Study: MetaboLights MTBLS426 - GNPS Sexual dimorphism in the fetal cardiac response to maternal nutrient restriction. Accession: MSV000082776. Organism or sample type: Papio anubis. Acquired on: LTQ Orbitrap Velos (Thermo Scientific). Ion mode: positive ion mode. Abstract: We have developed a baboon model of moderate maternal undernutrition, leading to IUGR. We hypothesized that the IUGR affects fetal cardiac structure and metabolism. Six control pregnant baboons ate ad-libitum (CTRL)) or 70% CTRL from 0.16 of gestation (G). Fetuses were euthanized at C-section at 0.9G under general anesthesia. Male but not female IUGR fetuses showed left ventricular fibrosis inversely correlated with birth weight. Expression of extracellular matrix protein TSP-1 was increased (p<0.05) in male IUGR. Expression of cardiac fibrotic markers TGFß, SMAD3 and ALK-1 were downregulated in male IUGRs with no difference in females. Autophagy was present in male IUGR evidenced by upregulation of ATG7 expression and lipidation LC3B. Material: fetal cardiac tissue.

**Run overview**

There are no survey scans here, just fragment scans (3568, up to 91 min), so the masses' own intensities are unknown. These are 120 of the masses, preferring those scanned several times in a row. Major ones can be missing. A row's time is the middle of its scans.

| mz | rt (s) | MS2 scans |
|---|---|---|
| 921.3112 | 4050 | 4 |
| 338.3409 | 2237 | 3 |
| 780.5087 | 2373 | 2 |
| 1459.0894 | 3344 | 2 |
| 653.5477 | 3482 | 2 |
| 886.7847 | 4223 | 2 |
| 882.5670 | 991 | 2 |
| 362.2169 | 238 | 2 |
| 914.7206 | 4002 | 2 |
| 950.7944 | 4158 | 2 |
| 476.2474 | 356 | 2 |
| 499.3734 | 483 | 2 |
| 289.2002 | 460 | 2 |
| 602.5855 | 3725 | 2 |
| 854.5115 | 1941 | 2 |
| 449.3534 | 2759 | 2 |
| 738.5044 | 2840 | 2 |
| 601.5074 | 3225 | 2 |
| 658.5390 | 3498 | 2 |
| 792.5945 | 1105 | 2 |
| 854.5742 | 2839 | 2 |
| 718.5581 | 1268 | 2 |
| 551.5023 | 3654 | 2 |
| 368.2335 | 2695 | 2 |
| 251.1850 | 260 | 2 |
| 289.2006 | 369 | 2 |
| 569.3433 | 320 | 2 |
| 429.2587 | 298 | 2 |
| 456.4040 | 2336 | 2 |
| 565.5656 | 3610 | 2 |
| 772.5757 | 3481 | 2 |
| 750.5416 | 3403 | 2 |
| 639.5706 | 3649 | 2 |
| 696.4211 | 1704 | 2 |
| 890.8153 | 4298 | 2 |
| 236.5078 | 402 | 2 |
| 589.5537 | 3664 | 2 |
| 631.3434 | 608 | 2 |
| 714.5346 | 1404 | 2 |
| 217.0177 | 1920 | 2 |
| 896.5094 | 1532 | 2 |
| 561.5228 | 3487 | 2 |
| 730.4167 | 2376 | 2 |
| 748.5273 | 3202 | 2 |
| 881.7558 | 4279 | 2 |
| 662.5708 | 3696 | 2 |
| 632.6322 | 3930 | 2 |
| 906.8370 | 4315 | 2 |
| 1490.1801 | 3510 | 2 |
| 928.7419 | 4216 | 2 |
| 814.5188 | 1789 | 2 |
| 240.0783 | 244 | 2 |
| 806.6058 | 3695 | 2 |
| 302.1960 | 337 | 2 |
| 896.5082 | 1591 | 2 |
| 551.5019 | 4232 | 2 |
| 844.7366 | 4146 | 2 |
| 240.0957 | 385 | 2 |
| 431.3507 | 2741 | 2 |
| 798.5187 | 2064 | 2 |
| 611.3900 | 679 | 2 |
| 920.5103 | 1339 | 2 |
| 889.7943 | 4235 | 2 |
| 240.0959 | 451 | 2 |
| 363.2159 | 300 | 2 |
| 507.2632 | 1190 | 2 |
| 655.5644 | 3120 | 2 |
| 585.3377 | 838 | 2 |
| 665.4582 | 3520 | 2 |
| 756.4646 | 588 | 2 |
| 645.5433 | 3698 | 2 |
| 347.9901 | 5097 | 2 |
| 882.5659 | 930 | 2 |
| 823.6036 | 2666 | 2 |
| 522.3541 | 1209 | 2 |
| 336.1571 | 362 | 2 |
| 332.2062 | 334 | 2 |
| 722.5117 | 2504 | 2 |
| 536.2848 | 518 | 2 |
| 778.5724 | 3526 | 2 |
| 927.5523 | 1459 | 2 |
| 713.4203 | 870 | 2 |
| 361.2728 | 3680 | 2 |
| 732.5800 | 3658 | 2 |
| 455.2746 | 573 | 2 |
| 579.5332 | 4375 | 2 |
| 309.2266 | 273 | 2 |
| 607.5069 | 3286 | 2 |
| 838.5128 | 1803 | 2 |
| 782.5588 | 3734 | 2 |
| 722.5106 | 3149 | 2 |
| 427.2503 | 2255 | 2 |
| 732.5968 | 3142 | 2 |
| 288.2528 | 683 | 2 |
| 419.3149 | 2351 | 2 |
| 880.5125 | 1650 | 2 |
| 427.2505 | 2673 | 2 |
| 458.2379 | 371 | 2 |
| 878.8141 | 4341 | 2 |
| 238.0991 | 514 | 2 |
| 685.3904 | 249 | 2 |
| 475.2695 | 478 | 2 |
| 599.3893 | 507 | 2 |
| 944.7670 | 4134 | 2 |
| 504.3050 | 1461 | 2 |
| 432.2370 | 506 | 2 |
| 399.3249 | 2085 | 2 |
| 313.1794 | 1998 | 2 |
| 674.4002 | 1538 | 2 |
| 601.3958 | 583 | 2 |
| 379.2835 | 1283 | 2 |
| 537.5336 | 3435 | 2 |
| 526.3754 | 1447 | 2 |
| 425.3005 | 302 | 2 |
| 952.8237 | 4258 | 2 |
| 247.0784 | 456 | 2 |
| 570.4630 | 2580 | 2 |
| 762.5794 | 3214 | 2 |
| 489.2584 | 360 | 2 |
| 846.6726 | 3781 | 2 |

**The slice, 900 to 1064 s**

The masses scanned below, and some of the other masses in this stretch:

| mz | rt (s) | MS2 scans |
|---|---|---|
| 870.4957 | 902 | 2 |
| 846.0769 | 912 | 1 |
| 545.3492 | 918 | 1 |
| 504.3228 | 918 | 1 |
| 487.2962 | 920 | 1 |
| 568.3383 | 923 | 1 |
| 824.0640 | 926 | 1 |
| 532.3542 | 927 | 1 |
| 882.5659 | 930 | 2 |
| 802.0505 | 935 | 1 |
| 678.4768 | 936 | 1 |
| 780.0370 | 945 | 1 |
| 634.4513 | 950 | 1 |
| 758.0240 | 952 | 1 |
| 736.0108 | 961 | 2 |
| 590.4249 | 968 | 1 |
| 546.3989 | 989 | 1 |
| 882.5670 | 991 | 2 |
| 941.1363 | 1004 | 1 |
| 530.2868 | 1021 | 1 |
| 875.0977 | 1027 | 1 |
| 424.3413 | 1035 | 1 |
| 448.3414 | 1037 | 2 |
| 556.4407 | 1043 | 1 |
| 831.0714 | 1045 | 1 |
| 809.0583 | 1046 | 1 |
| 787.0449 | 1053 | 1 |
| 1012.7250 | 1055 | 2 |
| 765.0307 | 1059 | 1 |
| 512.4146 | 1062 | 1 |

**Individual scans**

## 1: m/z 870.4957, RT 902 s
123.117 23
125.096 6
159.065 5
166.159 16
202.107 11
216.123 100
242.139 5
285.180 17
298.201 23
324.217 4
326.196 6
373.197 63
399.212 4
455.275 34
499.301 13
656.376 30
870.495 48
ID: Small ions: 166.159 C11H20N+, 125.096 C8H13O+, 123.117 C9H15+. Formula: undetermined. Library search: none.

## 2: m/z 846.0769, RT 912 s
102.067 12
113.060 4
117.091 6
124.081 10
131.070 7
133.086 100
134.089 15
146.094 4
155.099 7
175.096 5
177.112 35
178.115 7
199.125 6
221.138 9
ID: Small ions: 133.086 C6H13O3+, 131.070 C6H11O3+, 117.091 C6H13O2+. Formula: undetermined. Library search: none.

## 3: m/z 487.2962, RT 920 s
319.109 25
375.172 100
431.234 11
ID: Ion C29H44O4P+, likely [M+H]+ of C29H43O4P; structure open. Class: Organic phosphoric acids and derivatives.
Chance of each structure for C29H43O4P [M+H]+:
- CC(C)(C)c1cc2c(c(C(C)(C)C)c1)OP(=O)(O)Oc1c(cc(C(C)(C)C)cc1C(C)(C)C)C2 (0.33)
- CC(C)(C)c1ccc2c(C(C)(C)C)c1Cc1c(C(C)(C)C)ccc(c1C(C)(C)C)OP(=O)(O)O2 (0.04)
- COP1(=O)Oc2c(cc(C(C)(C)C)cc2C(C)(C)C)-c2cc(C(C)(C)C)cc(C(C)(C)C)c2O1 (0.04)
- CC(C)(C)c1cc2c(c(C(C)(C)C)c1)Cc1c(cc(C(C)(C)C)cc1C(C)(C)C)OP(=O)(O)O2 (0.04)
- something else (0.55)
Peak formulas, by exact mass:
- 319.109 C17H20O4P+
- 375.172 C21H28O4P+
- 431.234 C25H36O4P+ loss of C4H8

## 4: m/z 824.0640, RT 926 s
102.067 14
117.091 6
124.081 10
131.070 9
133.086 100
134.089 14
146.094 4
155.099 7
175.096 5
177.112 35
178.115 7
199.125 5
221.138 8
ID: Small ions: 133.086 C6H13O3+, 131.070 C6H11O3+, 117.091 C6H13O2+. Formula: undetermined. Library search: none.

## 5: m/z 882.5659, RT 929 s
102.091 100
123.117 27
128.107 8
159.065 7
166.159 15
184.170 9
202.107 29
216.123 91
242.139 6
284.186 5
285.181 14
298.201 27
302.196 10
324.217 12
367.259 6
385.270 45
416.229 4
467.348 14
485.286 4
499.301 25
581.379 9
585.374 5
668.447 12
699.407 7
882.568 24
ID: Small ions: 166.159 C11H20N+, 128.107 C7H14NO+, 123.117 C9H15+, 102.091 C5H12NO+. Formula: undetermined. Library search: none.

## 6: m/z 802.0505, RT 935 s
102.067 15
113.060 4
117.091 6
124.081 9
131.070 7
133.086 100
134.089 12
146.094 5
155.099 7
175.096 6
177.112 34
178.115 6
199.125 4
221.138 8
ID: Small ions: 133.086 C6H13O3+, 131.070 C6H11O3+, 117.091 C6H13O2+. Formula: undetermined. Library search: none.

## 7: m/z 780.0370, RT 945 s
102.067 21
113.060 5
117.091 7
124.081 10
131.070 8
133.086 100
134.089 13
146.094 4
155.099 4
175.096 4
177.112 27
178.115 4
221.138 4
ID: Small ions: 133.086 C6H13O3+, 131.070 C6H11O3+, 117.091 C6H13O2+. Formula: undetermined. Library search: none.

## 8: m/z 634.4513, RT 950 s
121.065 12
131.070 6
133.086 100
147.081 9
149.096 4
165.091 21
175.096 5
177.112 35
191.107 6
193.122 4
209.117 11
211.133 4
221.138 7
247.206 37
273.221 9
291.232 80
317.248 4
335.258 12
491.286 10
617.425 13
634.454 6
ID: Nonoxynol-9, CCCCCCCCCc1ccc(OCCOCCOCCOCCOCCOCCOCCOCCOCCO)cc1 or a close isomer (C33H60O10, [M+NH4]+). Class: Phenol ethers.
Chance of each structure for C33H60O10 [M+NH4]+:
- Nonoxynol-9, CCCCCCCCCc1ccc(OCCOCCOCCOCCOCCOCCOCCOCCOCCO)cc1 (0.47)
- CCC(C)CCC(CC)c1ccc(OCCOCCOCCOCCOCCOCCOCCOCCOCCO)cc1 (0.07)
- CCC(C)CC(C)(CC)c1ccc(OCCOCCOCCOCCOCCOCCOCCOCCOCCO)cc1 (0.06)
- CCCCCCC(C)(C)c1ccc(OCCOCCOCCOCCOCCOCCOCCOCCOCCO)cc1 (0.05)
- something else (0.35)
Peak formulas, by exact mass:
- 121.065 C8H9O+
- 131.070 C6H11O3+
- 133.086 C6H13O3+
- 147.081 C10H11O+
- 165.091 C10H13O2+
- 175.096 C8H15O4+
- 177.112 C8H17O4+
- 191.107 C12H15O2+
- 209.117 C12H17O3+
- 211.133 C12H19O3+
- 221.138 C10H21O5+
- 247.206 C17H27O+
- 273.221 C19H29O+
- 291.232 C19H31O2+
- 317.248 C21H33O2+
- 335.258 C21H35O3+
- 491.286 C24H43O10+
- 617.425 C33H61O10+ loss of NH3
- 634.454 C33H64NO10+ (precursor)

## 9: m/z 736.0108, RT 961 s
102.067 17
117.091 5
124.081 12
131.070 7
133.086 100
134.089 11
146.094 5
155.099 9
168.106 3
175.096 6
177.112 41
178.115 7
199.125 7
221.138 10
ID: Small ions: 133.086 C6H13O3+, 131.070 C6H11O3+, 117.091 C6H13O2+. Formula: undetermined. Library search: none.

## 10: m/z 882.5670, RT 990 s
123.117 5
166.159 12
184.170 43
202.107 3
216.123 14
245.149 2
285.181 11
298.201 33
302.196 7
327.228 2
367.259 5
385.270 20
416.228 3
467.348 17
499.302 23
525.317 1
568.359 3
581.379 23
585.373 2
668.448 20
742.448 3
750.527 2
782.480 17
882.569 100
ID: Small ions: 166.159 C11H20N+, 123.117 C9H15+. Formula: undetermined. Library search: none.

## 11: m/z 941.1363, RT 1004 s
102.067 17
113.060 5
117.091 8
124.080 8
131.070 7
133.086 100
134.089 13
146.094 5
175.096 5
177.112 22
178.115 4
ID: Small ions: 133.086 C6H13O3+, 131.070 C6H11O3+, 117.091 C6H13O2+, 113.060 C6H9O2+. Formula: undetermined. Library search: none.

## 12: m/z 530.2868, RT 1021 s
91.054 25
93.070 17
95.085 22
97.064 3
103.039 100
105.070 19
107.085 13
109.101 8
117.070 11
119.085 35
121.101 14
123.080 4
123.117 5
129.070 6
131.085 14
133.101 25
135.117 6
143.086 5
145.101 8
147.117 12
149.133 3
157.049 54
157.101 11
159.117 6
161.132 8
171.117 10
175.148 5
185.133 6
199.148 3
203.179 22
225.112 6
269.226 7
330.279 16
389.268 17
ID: Ion C26H45NO8P+, likely [M+H]+ of C26H44NO8P; structure open. Class: Glycerophospholipids.
Chance of each structure for C26H44NO8P [M+H]+:
- CCCCCC=CCC=CCC=CCC=CCCCC(=O)OCC(COP(=O)(O)OCCN)OC=O (in silico) (0.07)
- CCCCCC=CCC=CCC=CCC=CCCCC(=O)OC(COC=O)COP(=O)(O)OCCN (in silico) (0.06)
- something else (0.87)
Peak formulas, by exact mass:
- 91.054 C7H7+
- 93.070 C7H9+
- 95.085 C7H11+
- 103.039 C4H7O3+
- 105.070 C8H9+
- 107.085 C8H11+
- 109.101 C8H13+
- 117.070 C9H9+
- 119.085 C9H11+
- 121.101 C9H13+
- 123.117 C9H15+
- 129.070 C10H9+
- 131.085 C10H11+
- 133.101 C10H13+
- 135.117 C10H15+
- 143.086 C11H11+
- 145.101 C11H13+
- 147.117 C11H15+
- 157.049 C7H9O4+
- 157.101 C12H13+
- 159.117 C12H15+
- 161.132 C12H17+
- 171.117 C13H15+
- 175.148 C13H19+
- 185.133 C14H17+
- 203.179 C15H23+
- 225.112 C12H17O4+
- 269.226 C20H29+
- 330.279 C22H36NO+
- 389.268 C24H37O4+

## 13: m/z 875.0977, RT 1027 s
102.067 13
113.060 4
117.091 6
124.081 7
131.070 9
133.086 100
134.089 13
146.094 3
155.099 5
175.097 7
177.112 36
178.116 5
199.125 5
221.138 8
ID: Small ions: 133.086 C6H13O3+, 131.070 C6H11O3+, 117.091 C6H13O2+. Formula: undetermined. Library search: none.

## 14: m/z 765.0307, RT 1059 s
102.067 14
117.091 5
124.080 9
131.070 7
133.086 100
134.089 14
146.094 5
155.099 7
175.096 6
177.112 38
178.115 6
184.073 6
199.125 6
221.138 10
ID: Small ions: 133.086 C6H13O3+, 131.070 C6H11O3+, 117.091 C6H13O2+. Formula: undetermined. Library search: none.

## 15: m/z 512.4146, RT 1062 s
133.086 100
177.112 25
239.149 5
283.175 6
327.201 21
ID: Ion C26H58NO8+, likely [M+NH4]+ of C26H54O8; structure open. Class: Organooxygen compounds.
Chance of each structure for C26H54O8 [M+NH4]+:
- Dodecylheptaglycol, CCCCCCCCCCCCOCCOCCOCCOCCOCCOCCOCCO (0.38)
- CCCCCCCCCCC(C)OCCOCCOCCOCCOCCOCCOCCO (in silico) (0.04)
- CCCCCCCC(CCCC)OCCOCCOCCOCCOCCOCCOCCO (0.04)
- something else (0.54)
Peak formulas, by exact mass:
- 133.086 C6H13O3+
- 177.112 C8H17O4+
- 239.149 C10H23O6+
- 283.175 C12H27O7+
- 327.201 C14H31O8+

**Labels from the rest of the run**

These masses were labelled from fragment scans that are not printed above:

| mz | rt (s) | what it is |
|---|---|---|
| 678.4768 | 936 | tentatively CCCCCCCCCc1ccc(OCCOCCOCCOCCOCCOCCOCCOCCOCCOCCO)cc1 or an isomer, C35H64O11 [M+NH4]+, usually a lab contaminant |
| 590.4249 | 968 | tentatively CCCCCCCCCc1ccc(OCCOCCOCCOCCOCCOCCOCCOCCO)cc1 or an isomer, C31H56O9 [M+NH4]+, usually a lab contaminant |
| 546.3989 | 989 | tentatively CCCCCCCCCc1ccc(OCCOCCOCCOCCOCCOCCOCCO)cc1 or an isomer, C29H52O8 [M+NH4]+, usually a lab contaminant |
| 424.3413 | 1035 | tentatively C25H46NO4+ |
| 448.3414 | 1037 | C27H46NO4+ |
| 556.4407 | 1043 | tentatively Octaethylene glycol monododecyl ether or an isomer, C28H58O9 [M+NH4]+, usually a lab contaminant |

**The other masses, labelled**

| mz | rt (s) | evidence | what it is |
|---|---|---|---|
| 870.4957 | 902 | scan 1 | unknown |
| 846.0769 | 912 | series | likely a PEG-type polymer or detergent, one of a series 44.026 Da apart in neutral mass |
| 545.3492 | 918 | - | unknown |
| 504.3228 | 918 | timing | probably [M+NH4]+ of the molecule that gives 487.2962 (C29H43O4P) |
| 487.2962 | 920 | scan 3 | probably C29H43O4P [M+H]+ |
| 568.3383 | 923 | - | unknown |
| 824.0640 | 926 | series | likely a PEG-type polymer or detergent, one of a series 44.026 Da apart in neutral mass |
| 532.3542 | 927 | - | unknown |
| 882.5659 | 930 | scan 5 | unknown |
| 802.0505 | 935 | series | likely a PEG-type polymer or detergent, one of a series 44.026 Da apart in neutral mass |
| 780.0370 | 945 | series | likely a PEG-type polymer or detergent, one of a series 44.026 Da apart in neutral mass |
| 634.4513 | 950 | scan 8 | Nonoxynol-9 or an isomer, C33H60O10 [M+NH4]+, usually a lab contaminant |
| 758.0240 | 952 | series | likely a PEG-type polymer or detergent, one of a series 44.026 Da apart in neutral mass |
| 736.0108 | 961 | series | likely a PEG-type polymer or detergent, one of a series 44.026 Da apart in neutral mass |
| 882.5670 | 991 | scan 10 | unknown |
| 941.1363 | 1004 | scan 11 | unknown |
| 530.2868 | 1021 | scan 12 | probably C26H44NO8P [M+H]+ |
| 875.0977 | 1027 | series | likely a PEG-type polymer or detergent, one of a series 44.026 Da apart in neutral mass |
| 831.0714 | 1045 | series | likely a PEG-type polymer or detergent, one of a series 44.026 Da apart in neutral mass |
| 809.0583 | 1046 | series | likely a PEG-type polymer or detergent, one of a series 44.026 Da apart in neutral mass |
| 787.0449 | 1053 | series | likely a PEG-type polymer or detergent, one of a series 44.026 Da apart in neutral mass |
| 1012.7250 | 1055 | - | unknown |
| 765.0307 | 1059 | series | likely a PEG-type polymer or detergent, one of a series 44.026 Da apart in neutral mass |
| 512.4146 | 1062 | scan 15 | probably C26H54O8 [M+NH4]+ |

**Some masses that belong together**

- At 920 s, 2 masses probably come from one molecule, C29H43O4P: 487.2962 [M+H]+ and 504.3228 [M+NH4]+.